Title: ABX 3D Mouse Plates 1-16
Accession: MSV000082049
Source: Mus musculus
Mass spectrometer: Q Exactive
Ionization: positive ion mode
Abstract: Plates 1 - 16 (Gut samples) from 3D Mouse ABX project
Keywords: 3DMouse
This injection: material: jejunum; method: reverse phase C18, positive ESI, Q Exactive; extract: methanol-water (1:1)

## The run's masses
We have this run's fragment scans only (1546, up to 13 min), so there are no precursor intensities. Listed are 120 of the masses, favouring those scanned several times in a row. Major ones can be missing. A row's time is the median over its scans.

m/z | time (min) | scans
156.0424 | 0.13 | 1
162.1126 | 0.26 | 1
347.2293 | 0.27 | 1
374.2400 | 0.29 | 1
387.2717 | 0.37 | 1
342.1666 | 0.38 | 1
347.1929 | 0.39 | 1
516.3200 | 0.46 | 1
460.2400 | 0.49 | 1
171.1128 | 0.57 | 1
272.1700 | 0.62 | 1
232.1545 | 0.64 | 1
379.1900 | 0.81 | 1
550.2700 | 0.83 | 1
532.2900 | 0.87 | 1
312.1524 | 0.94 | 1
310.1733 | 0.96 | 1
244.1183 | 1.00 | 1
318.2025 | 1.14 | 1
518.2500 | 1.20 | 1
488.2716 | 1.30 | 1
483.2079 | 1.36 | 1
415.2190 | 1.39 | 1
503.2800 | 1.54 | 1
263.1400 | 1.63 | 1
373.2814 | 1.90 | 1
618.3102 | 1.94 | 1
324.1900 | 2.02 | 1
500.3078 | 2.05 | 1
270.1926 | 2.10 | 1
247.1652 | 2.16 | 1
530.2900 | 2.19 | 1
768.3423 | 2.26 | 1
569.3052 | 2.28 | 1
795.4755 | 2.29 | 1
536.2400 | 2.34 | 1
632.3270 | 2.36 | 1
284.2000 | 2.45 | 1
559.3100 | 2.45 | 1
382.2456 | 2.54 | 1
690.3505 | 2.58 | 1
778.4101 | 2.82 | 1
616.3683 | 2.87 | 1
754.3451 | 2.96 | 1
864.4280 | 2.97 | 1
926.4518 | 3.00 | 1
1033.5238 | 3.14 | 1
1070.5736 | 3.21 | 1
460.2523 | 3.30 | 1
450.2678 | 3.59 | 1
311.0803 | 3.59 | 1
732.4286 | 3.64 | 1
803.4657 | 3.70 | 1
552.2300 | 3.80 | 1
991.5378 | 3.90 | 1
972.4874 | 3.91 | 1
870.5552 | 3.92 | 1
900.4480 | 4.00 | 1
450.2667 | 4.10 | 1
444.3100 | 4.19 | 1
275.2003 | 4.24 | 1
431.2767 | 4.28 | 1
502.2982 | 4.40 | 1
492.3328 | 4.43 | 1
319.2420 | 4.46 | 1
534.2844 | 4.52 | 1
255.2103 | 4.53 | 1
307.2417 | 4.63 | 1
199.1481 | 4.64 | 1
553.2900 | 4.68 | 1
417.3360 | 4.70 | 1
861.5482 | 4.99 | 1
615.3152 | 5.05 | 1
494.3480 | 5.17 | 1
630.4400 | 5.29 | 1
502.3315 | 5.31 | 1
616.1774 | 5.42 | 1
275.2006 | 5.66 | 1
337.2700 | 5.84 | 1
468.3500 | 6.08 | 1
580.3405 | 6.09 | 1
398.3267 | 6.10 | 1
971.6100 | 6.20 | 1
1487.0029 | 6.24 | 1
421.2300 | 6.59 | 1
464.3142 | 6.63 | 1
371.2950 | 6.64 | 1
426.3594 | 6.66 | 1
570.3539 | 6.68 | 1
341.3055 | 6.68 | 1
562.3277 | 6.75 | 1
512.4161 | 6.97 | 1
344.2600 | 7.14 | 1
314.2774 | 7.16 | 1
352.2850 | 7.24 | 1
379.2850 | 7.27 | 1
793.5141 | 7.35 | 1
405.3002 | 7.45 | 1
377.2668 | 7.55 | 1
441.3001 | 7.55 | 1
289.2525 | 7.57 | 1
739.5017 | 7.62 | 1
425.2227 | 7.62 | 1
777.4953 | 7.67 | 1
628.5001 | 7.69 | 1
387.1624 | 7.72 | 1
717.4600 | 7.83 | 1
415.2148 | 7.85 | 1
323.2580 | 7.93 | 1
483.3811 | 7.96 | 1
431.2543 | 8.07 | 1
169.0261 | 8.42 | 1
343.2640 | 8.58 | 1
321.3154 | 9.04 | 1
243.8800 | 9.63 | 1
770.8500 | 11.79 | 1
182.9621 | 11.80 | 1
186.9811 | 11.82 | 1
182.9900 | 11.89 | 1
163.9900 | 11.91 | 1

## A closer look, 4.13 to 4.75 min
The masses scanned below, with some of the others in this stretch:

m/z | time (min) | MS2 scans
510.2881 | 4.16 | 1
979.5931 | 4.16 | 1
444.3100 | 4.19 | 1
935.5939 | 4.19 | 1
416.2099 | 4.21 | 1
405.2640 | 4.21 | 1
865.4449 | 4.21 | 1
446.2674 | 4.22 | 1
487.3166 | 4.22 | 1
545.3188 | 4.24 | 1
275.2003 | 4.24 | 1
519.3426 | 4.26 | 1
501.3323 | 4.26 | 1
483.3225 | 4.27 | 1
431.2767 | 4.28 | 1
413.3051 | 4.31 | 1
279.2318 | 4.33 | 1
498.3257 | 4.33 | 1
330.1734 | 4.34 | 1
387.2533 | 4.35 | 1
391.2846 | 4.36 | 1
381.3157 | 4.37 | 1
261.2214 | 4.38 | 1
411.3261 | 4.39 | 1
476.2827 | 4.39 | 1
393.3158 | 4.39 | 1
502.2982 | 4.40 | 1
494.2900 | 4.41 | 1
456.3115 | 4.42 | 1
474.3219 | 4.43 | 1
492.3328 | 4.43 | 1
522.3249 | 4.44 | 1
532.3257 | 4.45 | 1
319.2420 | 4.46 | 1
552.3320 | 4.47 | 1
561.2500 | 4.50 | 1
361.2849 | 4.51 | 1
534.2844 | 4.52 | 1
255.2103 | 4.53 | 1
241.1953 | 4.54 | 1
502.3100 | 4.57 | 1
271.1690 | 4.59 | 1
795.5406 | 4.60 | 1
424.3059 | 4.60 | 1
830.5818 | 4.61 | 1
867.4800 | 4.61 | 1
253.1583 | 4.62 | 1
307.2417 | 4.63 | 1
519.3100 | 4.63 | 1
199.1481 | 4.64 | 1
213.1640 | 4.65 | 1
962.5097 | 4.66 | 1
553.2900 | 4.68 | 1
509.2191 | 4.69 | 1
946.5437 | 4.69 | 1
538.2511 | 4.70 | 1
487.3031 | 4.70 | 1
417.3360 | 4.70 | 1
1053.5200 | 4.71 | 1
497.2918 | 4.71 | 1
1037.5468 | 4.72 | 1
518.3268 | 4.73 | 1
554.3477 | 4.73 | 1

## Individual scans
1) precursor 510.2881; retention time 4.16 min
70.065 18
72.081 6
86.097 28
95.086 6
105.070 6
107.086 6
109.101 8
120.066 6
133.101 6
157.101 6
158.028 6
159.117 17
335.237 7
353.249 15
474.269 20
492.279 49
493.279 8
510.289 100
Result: Tentative composition C27H44NO6S+. Confidence 0.88.
Peak formulas, by exact mass:
- m/z 510.289 C27H44NO6S+ (precursor)
- m/z 492.279 C27H42NO5S+ (H2O lost)
- m/z 474.269 C27H40NO4S+ (2 H2O lost)
- m/z 353.249 C24H33O2+
- m/z 335.237 C24H31O+
- m/z 159.117 C12H15+
- m/z 158.028 C6H8NO2S+
- m/z 157.101 C12H13+
- m/z 133.101 C10H13+
- m/z 120.066 C4H10NO3+
- m/z 109.101 C8H13+
- m/z 107.086 C8H11+
- m/z 105.070 C8H9+
- m/z 95.086 C7H11+
- m/z 86.097 C5H12N+
- m/z 72.081 C4H10N+
- m/z 70.065 C4H8N+

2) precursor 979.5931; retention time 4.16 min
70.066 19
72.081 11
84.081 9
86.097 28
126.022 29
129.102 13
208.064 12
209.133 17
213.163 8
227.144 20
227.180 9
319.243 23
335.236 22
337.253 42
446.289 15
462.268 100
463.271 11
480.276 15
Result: By mass alone: 86.097 C5H12N+, 84.081 C5H10N+, 72.081 C4H10N+, 70.066 C4H8N+. Commonly read as 86.097 (leucine or isoleucine immonium), 70.066 (proline immonium), though other structures fit.

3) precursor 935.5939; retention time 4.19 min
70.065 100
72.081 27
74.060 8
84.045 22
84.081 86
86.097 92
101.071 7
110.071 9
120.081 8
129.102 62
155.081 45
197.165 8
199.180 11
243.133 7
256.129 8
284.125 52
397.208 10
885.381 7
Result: By mass alone: 120.081 C8H10N+, 110.071 C5H8N3+, 101.071 C4H9N2O+, 86.097 C5H12N+, 84.081 C5H10N+, 84.045 C4H6NO+, 74.060 C3H8NO+, 72.081 C4H10N+, 70.065 C4H8N+. Commonly read as 86.097 (leucine or isoleucine immonium), 84.081 (lysine or pipecolate immonium), 84.045 (glutamate or glutamine fragment), though other structures fit.

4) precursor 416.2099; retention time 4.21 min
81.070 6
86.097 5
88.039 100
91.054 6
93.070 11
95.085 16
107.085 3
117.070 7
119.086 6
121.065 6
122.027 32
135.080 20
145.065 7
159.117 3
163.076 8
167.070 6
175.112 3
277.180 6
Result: Likely formula C20H33NO6S ([M+H]+, ion C20H34NO6S+). Confidence 0.77.
Peak formulas, by exact mass:
- m/z 277.180 C17H25O3+ (C3H9NO3S lost)
- m/z 167.070 C9H11O3+
- m/z 163.076 C10H11O2+
- m/z 145.065 C10H9O+
- m/z 135.080 C9H11O+
- m/z 122.027 C3H8NO2S+
- m/z 121.065 C8H9O+
- m/z 119.086 C9H11+
- m/z 117.070 C9H9+
- m/z 95.085 C7H11+
- m/z 93.070 C7H9+
- m/z 91.054 C7H7+
- m/z 88.039 C3H6NO2+
- m/z 86.097 C5H12N+
- m/z 81.070 C6H9+

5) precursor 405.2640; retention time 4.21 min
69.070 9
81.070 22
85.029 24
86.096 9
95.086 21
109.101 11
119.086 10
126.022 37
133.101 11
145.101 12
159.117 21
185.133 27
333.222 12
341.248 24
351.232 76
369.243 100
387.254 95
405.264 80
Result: Likely formula C24H36O5 ([M+H]+, ion C24H37O5+). Confidence 0.81.
Possible structures for C24H36O5 [M+H]+ (probability):
- 15% 12alpha-hydroxy-3,7-diketocholanic acid, CC(CCC(=O)O)C1CCC2C3C(=O)CC4CC(=O)CCC4(C)C3CC(O)C12C
- 9% 3alpha,12alpha-Dihydroxy-6-oxo-5beta-chol-7-en-24-oic Acid, CC(CCC(=O)O)C1CCC2C3=CC(=O)C4CC(O)CCC4(C)C3CC(O)C21C
- 4% 6,7-diketolithocholic acid, CC(CCC(=O)O)C1CCC2C3C(=O)C(=O)C4CC(O)CCC4(C)C3CCC12C
- 4% 3alpha-Hydroxy-1,7-dioxo-5beta-cholan-24-oic Acid, CC(CCC(=O)O)C1CCC2C3C(=O)CC4CC(O)CC(=O)C4(C)C3CCC12C
- 3% 2beta,3beta-Dihydroxy-6-oxo-5alpha-chol-7-en-24-oic acid, CC(CCC(=O)O)C1CCC2C3=CC(=O)C4CC(O)C(O)CC4(C)C3CCC21C
- 65% other
Peak formulas, by exact mass:
- m/z 405.264 C24H37O5+ (precursor)
- m/z 387.254 C24H35O4+ (H2O lost)
- m/z 369.243 C24H33O3+ (2 H2O lost)
- m/z 351.232 C24H31O2+ (3 H2O lost)
- m/z 341.248 C23H33O2+ (CH2O2 + H2O lost)
- m/z 333.222 C24H29O+
- m/z 185.133 C14H17+
- m/z 159.117 C12H15+
- m/z 145.101 C11H13+
- m/z 133.101 C10H13+
- m/z 119.086 C9H11+
- m/z 109.101 C8H13+
- m/z 95.086 C7H11+
- m/z 85.029 C4H5O2+
- m/z 81.070 C6H9+
- m/z 69.070 C5H9+

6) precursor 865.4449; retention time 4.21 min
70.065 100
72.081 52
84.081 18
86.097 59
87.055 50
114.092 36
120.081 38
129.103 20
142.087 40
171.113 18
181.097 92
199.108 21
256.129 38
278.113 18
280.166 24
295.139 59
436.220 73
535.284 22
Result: By mass alone: 171.113 C8H15N2O2+, 142.087 C7H12NO2+, 120.081 C8H10N+, 114.092 C6H12NO+, 87.055 C3H7N2O+, 86.097 C5H12N+, 84.081 C5H10N+, 72.081 C4H10N+, 70.065 C4H8N+. Commonly read as 120.081 (phenylalanine immonium), 86.097 (leucine or isoleucine immonium), 84.081 (lysine or pipecolate immonium), though other structures fit.

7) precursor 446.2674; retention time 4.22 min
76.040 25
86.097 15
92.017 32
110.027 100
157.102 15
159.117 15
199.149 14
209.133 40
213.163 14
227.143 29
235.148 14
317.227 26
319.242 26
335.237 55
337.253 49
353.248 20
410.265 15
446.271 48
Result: By mass alone: 159.117 C12H15+, 157.102 C12H13+, 86.097 C5H12N+, 76.040 C2H6NO2+. Commonly read as 86.097 (leucine or isoleucine immonium), though other structures fit.

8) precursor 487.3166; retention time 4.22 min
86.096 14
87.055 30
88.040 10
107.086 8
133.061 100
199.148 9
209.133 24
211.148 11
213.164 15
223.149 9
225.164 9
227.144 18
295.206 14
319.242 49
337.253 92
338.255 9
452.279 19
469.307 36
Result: Composition C28H43N2O5+; not identified further. Confidence 0.99. Likely class: Steroids and steroid derivatives.
Peak formulas, by exact mass:
- m/z 469.307 C28H41N2O4+ (H2O lost)
- m/z 452.279 C28H38NO4+ (H2O + NH3 lost)
- m/z 337.253 C24H33O+ (C4H10N2O4 lost)
- m/z 319.242 C24H31+ (C4H12N2O5 lost)
- m/z 295.206 C21H27O+ (C7H16N2O4 lost)
- m/z 227.144 C16H19O+
- m/z 225.164 C17H21+
- m/z 223.149 C17H19+
- m/z 213.164 C16H21+
- m/z 211.148 C16H19+
- m/z 209.133 C16H17+
- m/z 199.148 C15H19+
- m/z 133.061 C4H9N2O3+
- m/z 107.086 C8H11+
- m/z 88.040 C3H6NO2+
- m/z 87.055 C3H7N2O+
- m/z 86.096 C5H12N+

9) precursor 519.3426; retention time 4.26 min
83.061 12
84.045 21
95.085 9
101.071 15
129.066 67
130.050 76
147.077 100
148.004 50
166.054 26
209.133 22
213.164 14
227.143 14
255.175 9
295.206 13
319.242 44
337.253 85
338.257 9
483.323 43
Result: Composition C29H47N2O6+; not identified further. Confidence 0.99.
Peak formulas, by exact mass:
- m/z 483.323 C29H43N2O4+ (2 H2O lost)
- m/z 337.253 C24H33O+ (C5H14N2O5 lost)
- m/z 295.206 C21H27O+
- m/z 255.175 C18H23O+
- m/z 227.143 C16H19O+
- m/z 213.164 C16H21+
- m/z 209.133 C16H17+
- m/z 166.054 C11H6N2+•
- m/z 147.077 C5H11N2O3+
- m/z 130.050 C5H8NO3+
- m/z 129.066 C5H9N2O2+
- m/z 101.071 C4H9N2O+
- m/z 95.085 C7H11+
- m/z 84.045 C4H6NO+
- m/z 83.061 C4H7N2+

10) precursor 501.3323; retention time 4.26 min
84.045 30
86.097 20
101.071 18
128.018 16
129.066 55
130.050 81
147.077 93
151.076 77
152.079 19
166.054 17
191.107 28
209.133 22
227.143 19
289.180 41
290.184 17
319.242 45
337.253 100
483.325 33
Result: Composition C29H45N2O5+; not identified further. Confidence 0.98. Likely class: Steroids and steroid derivatives.
Peak formulas, by exact mass:
- m/z 337.253 C24H33O+ (C5H12N2O4 lost)
- m/z 319.242 C24H31+ (C5H14N2O5 lost)
- m/z 289.180 C18H25O3+
- m/z 227.143 C16H19O+
- m/z 209.133 C16H17+
- m/z 191.107 C12H15O2+
- m/z 166.054 C11H6N2+•
- m/z 151.076 C9H11O2+
- m/z 147.077 C5H11N2O3+
- m/z 130.050 C5H8NO3+
- m/z 129.066 C5H9N2O2+
- m/z 101.071 C4H9N2O+
- m/z 86.097 C5H12N+
- m/z 84.045 C4H6NO+

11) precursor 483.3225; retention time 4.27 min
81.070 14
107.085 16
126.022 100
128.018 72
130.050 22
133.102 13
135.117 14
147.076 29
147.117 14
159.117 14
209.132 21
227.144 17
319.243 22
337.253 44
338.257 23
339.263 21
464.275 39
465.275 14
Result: Composition C29H43N2O4+; not identified further. This ion alone may not settle the call. Confidence 0.94.
Peak formulas, by exact mass:
- m/z 338.257 C19H34N2O3+•
- m/z 337.253 C24H33O+ (C5H10N2O3 lost)
- m/z 319.243 C24H31+ (C5H12N2O4 lost)
- m/z 227.144 C16H19O+
- m/z 209.132 C16H17+
- m/z 159.117 C12H15+
- m/z 147.117 C11H15+
- m/z 147.076 C5H11N2O3+
- m/z 135.117 C10H15+
- m/z 133.102 C10H13+
- m/z 130.050 C5H8NO3+
- m/z 107.085 C8H11+
- m/z 81.070 C6H9+

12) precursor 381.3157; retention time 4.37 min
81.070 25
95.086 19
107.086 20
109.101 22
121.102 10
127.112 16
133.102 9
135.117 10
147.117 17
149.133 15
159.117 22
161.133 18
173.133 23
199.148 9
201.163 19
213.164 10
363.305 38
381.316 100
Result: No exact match. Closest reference: 24-oxocholesterol (LMST01010133), CC(C)C(=O)CCC(C)C1CCC2C3CC=C4CC(O)CCC4(C)C3CCC12C ([M+H-H2O]+ 383.3308), shifted by -2.0157 (-H2). Ion formula C27H41O+. The link is tentative.
Peak formulas, by exact mass:
- m/z 381.316 C27H41O+ (precursor)
- m/z 363.305 C27H39+ (H2O lost)
- m/z 213.164 C16H21+ (C11H20O lost)
- m/z 201.163 C15H21+ (C12H20O lost)
- m/z 199.148 C15H19+ (C12H22O lost)
- m/z 173.133 C13H17+
- m/z 161.133 C12H17+
- m/z 159.117 C12H15+
- m/z 149.133 C11H17+
- m/z 147.117 C11H15+
- m/z 135.117 C10H15+
- m/z 133.102 C10H13+
- m/z 127.112 C8H15O+
- m/z 121.102 C9H13+
- m/z 109.101 C8H13+
- m/z 107.086 C8H11+
- m/z 95.086 C7H11+
- m/z 81.070 C6H9+

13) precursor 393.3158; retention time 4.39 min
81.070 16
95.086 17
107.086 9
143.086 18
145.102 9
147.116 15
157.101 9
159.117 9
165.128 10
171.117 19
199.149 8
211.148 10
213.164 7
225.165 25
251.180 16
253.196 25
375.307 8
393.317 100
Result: Formula only (level 4): ion C28H41O+; adduct uncertain.
Peak formulas, by exact mass:
- m/z 393.317 C28H41O+ (precursor)
- m/z 253.196 C19H25+ (C9H16O lost)
- m/z 251.180 C19H23+ (C9H18O lost)
- m/z 225.165 C17H21+ (C11H20O lost)
- m/z 213.164 C16H21+ (C12H20O lost)
- m/z 211.148 C16H19+ (C12H22O lost)
- m/z 199.149 C15H19+ (C13H22O lost)
- m/z 171.117 C13H15+
- m/z 165.128 C11H17O+
- m/z 159.117 C12H15+
- m/z 157.101 C12H13+
- m/z 147.116 C11H15+
- m/z 145.102 C11H13+
- m/z 143.086 C11H11+
- m/z 107.086 C8H11+
- m/z 95.086 C7H11+
- m/z 81.070 C6H9+

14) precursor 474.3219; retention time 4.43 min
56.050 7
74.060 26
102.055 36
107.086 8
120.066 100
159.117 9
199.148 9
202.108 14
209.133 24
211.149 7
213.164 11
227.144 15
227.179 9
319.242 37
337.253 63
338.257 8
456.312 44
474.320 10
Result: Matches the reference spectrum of Thr-CA. Formula C28H47NO7, ion [M+H-2H2O]+, structure CC(O)C(NC(=O)CCC(C)C1CCC2C3C(O)CC4CC(O)CCC4(C)C3CC(O)C12C)C(=O)O. The spectrum does not separate it from Thr-bMCA (CC(O)C(NC(=O)CCC(C)C1CCC2C3C(O)C(O)C4CC(O)CCC4(C)C3CCC12C)C(=O)O).
Peak formulas, by exact mass:
- m/z 474.320 C28H44NO5+ (precursor)
- m/z 456.312 C28H42NO4+ (H2O lost)
- m/z 337.253 C24H33O+ (C4H11NO4 lost)
- m/z 227.179 C17H23+
- m/z 227.144 C16H19O+
- m/z 213.164 C16H21+
- m/z 211.149 C16H19+
- m/z 209.133 C16H17+
- m/z 202.108 C9H16NO4+
- m/z 199.148 C15H19+
- m/z 159.117 C12H15+
- m/z 120.066 C4H10NO3+
- m/z 107.086 C8H11+
- m/z 102.055 C4H8NO2+

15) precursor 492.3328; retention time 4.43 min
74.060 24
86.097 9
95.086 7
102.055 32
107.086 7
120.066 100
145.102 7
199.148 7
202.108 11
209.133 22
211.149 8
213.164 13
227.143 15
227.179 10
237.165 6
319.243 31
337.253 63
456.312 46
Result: Appears at about the same time as scan 14, and together they fit one molecule, C28H47NO7, as [M+H-2H2O]+ there and [M+H-H2O]+ here. Level 2: Thr-CA | C28H47NO7 | [M+H-H2O]+ | CC(O)C(NC(=O)CCC(C)C1CCC2C3C(O)CC4CC(O)CCC4(C)C3CC(O)C12C)C(=O)O No standard was run, so an isomer is possible.
Peak formulas, by exact mass:
- m/z 456.312 C28H42NO4+ (2 H2O lost)
- m/z 237.165 C18H21+
- m/z 227.179 C17H23+
- m/z 227.143 C16H19O+
- m/z 213.164 C16H21+
- m/z 211.149 C16H19+
- m/z 209.133 C16H17+
- m/z 202.108 C9H16NO4+ (piece *C(C)CCC(=O)NC(C(=O)O)C(C)O)
- m/z 199.148 C15H19+
- m/z 145.102 C11H13+
- m/z 120.066 C4H10NO3+ (piece *NC(C(=O)O)C(C)O)
- m/z 107.086 C8H11+
- m/z 102.055 C4H8NO2+
- m/z 95.086 C7H11+

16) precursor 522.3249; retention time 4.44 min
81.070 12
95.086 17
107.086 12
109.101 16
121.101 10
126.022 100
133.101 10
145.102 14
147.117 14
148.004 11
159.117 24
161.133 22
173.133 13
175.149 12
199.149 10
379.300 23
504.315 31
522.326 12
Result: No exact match. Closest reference: (((7a,12b)-7,12-dihydroxy-24-oxocholan-24-yl)amino)ethanesulfonic acid, CC(CCC(=O)NCCS(=O)(=O)O)C1CCC2C3C(O)CC4CCCCC4(C)C3CC(O)C12C ([M+H-2H2O]+ 464.2829), shifted by +58.0419 (+C3H6O). That gives C29H48NO5S+. The scaffold is a hypothesis.
Peak formulas, by exact mass:
- m/z 522.326 C29H48NO5S+ (precursor)
- m/z 379.300 C27H39O+
- m/z 199.149 C15H19+
- m/z 175.149 C13H19+
- m/z 173.133 C13H17+
- m/z 161.133 C12H17+
- m/z 159.117 C12H15+
- m/z 147.117 C11H15+
- m/z 145.102 C11H13+
- m/z 133.101 C10H13+
- m/z 126.022 C2H8NO3S+
- m/z 121.101 C9H13+
- m/z 109.101 C8H13+
- m/z 107.086 C8H11+
- m/z 95.086 C7H11+
- m/z 81.070 C6H9+

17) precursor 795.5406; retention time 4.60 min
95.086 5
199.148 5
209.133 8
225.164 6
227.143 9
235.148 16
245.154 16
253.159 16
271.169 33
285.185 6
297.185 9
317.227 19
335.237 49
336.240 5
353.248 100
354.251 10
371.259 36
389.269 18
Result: Composition C48H75O9+; not identified further. This ion alone may not settle the call. Confidence 0.95.
Peak formulas, by exact mass:
- m/z 389.269 C24H37O4+
- m/z 371.259 C24H35O3+
- m/z 353.248 C24H33O2+
- m/z 335.237 C24H31O+
- m/z 317.227 C24H29+
- m/z 297.185 C20H25O2+
- m/z 285.185 C19H25O2+
- m/z 271.169 C18H23O2+
- m/z 253.159 C18H21O+
- m/z 245.154 C16H21O2+
- m/z 235.148 C18H19+
- m/z 227.143 C16H19O+
- m/z 225.164 C17H21+
- m/z 209.133 C16H17+
- m/z 199.148 C15H19+
- m/z 95.086 C7H11+

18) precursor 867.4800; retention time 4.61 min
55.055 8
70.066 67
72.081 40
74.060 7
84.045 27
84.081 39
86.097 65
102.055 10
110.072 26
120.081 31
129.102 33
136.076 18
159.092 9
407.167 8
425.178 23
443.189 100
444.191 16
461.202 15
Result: By mass alone: 159.092 C10H11N2+, 136.076 C8H10NO+, 120.081 C8H10N+, 110.072 C5H8N3+, 102.055 C4H8NO2+, 86.097 C5H12N+, 84.081 C5H10N+, 84.045 C4H6NO+, 74.060 C3H8NO+, 72.081 C4H10N+, 70.066 C4H8N+, 55.055 C4H7+. Commonly read as 136.076 (tyrosine immonium), 120.081 (phenylalanine immonium), 110.072 (histidine immonium), though other structures fit.

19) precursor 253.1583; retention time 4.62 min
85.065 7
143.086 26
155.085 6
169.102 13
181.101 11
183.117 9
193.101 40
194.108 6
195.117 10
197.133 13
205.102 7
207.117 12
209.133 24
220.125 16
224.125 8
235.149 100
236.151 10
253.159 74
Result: Composition C18H21O+; not identified further. Confidence 0.99.
Peak formulas, by exact mass:
- m/z 253.159 C18H21O+ (precursor)
- m/z 235.149 C18H19+ (H2O lost)
- m/z 220.125 C17H16+•
- m/z 209.133 C16H17+ (C2H4O lost)
- m/z 207.117 C16H15+ (C2H6O lost)
- m/z 205.102 C16H13+
- m/z 197.133 C15H17+ (C3H4O lost)
- m/z 195.117 C15H15+ (C3H6O lost)
- m/z 193.101 C15H13+ (C3H8O lost)
- m/z 183.117 C14H15+ (C4H6O lost)
- m/z 181.101 C14H13+ (C4H8O lost)
- m/z 169.102 C13H13+ (C5H8O lost)
- m/z 155.085 C12H11+ (C6H10O lost)
- m/z 143.086 C11H11+ (C7H10O lost)
- m/z 85.065 C5H9O+ (C13H12 lost)

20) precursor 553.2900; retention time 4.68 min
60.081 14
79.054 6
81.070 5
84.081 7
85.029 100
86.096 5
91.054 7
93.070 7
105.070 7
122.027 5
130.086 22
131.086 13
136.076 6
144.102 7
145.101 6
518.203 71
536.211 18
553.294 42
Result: By mass alone: 145.101 C11H13+, 144.102 C7H14NO2+, 136.076 C8H10NO+, 131.086 C10H11+, 130.086 C6H12NO2+, 105.070 C8H9+, 93.070 C7H9+, 91.054 C7H7+, 86.096 C5H12N+, 85.029 C4H5O2+, 84.081 C5H10N+, 81.070 C6H9+, 79.054 C6H7+, 60.081 C3H10N+. Commonly read as 85.029 (the acylcarnitine marker), though other structures fit.

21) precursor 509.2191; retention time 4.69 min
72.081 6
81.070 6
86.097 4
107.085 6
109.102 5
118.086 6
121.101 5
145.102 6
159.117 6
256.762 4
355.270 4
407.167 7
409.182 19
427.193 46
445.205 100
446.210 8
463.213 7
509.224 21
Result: Candidate ion formulas, none certain: C17H37N2O15+ 0.14. By mass alone: 159.117 C12H15+, 145.102 C11H13+, 121.101 C9H13+, 118.086 C5H12NO2+, 109.102 C8H13+, 107.085 C8H11+, 81.070 C6H9+, 72.081 C4H10N+.

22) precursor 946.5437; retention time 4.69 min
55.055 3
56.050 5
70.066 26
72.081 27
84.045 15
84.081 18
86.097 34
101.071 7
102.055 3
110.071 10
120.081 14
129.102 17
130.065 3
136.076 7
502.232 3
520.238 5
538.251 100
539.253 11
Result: By mass alone: 136.076 C8H10NO+, 120.081 C8H10N+, 110.071 C5H8N3+, 101.071 C4H9N2O+, 86.097 C5H12N+, 84.081 C5H10N+, 84.045 C4H6NO+, 72.081 C4H10N+, 70.066 C4H8N+, 56.050 C3H6N+. Commonly read as 86.097 (leucine or isoleucine immonium), 84.081 (lysine or pipecolate immonium), 84.045 (glutamate or glutamine fragment), though other structures fit.

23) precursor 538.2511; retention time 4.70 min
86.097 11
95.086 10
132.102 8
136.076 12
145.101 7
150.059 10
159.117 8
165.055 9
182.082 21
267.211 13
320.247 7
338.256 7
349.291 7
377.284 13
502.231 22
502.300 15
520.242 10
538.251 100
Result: Mass differences fit H2O to 520.242, 2 H2O to 502.231. By mass alone: 159.117 C12H15+, 145.101 C11H13+, 136.076 C8H10NO+, 132.102 C6H14NO2+, 95.086 C7H11+, 86.097 C5H12N+. Commonly read as 136.076 (tyrosine immonium), 86.097 (leucine or isoleucine immonium), though other structures fit.

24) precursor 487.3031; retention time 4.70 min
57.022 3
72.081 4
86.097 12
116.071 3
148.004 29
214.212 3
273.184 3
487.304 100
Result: By mass alone: 116.071 C5H10NO2+, 86.097 C5H12N+, 72.081 C4H10N+. Commonly read as 86.097 (leucine or isoleucine immonium), though other structures fit.

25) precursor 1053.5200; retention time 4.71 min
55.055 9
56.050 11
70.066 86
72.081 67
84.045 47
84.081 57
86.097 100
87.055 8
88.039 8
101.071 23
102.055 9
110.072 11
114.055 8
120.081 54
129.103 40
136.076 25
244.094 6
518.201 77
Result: By mass alone: 136.076 C8H10NO+, 120.081 C8H10N+, 114.055 C5H8NO2+, 110.072 C5H8N3+, 102.055 C4H8NO2+, 101.071 C4H9N2O+, 88.039 C3H6NO2+, 87.055 C3H7N2O+, 86.097 C5H12N+, 84.081 C5H10N+, 84.045 C4H6NO+, 72.081 C4H10N+, 70.066 C4H8N+, 56.050 C3H6N+, 55.055 C4H7+. Commonly read as 136.076 (tyrosine immonium), 120.081 (phenylalanine immonium), 86.097 (leucine or isoleucine immonium), though other structures fit.

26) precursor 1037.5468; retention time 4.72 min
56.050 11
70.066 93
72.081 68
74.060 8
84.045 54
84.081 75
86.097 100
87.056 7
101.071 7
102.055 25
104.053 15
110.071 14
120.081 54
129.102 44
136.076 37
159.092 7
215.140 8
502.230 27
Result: By mass alone: 159.092 C10H11N2+, 136.076 C8H10NO+, 120.081 C8H10N+, 110.071 C5H8N3+, 102.055 C4H8NO2+, 101.071 C4H9N2O+, 87.056 C3H7N2O+, 86.097 C5H12N+, 84.081 C5H10N+, 84.045 C4H6NO+, 74.060 C3H8NO+, 72.081 C4H10N+, 70.066 C4H8N+, 56.050 C3H6N+. Commonly read as 136.076 (tyrosine immonium), 120.081 (phenylalanine immonium), 86.097 (leucine or isoleucine immonium), though other structures fit.

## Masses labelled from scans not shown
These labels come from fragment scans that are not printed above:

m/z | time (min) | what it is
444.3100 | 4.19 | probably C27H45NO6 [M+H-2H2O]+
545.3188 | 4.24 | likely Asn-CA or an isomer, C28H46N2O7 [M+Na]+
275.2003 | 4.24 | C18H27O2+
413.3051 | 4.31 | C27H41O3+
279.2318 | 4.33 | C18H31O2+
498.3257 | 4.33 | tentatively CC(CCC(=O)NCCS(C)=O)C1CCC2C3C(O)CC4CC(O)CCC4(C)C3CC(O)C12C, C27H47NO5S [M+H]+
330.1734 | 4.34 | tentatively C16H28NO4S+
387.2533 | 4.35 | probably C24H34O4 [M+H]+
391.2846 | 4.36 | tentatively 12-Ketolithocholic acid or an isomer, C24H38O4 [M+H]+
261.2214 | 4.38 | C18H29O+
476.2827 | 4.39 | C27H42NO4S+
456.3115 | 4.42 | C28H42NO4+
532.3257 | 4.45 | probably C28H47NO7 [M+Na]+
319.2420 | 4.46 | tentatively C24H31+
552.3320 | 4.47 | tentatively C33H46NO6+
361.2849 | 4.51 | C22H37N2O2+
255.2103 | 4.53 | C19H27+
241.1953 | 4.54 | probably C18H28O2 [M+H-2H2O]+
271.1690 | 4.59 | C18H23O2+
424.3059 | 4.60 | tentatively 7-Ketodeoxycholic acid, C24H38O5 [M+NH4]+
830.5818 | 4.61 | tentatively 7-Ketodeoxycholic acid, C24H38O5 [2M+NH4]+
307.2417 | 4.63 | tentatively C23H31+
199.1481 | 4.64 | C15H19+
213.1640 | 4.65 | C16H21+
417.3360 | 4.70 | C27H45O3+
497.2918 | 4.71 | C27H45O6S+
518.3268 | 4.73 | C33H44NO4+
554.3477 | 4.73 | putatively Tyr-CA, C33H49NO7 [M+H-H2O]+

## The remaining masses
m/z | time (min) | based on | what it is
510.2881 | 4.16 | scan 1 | tentatively C27H44NO6S+
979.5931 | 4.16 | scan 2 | no label
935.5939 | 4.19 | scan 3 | no label
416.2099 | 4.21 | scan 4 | probably C20H33NO6S [M+H]+
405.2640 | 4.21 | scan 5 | probably C24H36O5 [M+H]+
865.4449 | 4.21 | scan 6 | no label
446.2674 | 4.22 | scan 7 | no label
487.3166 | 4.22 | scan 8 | C28H43N2O5+
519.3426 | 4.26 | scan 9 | C29H47N2O6+
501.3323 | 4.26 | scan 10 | C29H45N2O5+
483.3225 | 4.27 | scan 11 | probably C29H43N2O4+
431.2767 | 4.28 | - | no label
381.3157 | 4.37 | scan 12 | C27H41O+
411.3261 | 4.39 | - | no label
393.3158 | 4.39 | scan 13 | C28H41O+
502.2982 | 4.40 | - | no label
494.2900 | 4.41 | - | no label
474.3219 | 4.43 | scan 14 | putatively Thr-CA or an isomer, C28H47NO7 [M+H-2H2O]+
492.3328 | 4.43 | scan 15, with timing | probably [M+H-H2O]+ of the molecule that gives 474.3219 (putatively Thr-CA or an isomer)
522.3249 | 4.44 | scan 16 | C29H48NO5S+
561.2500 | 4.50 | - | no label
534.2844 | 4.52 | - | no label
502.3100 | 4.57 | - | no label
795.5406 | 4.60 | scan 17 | probably C48H75O9+
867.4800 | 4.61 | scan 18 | no label
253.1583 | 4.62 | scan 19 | C18H21O+
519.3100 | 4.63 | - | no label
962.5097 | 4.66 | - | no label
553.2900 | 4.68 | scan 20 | no label
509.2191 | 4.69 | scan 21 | no label
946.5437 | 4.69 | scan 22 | no label
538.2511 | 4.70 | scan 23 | no label
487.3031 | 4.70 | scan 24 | no label
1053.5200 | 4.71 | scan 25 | no label
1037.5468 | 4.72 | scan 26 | no label

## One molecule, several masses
- At 4.43 min, 2 masses probably come from one molecule, putatively Thr-CA or an isomer (C28H47NO7): 474.3219 [M+H-2H2O]+ and 492.3328 [M+H-H2O]+.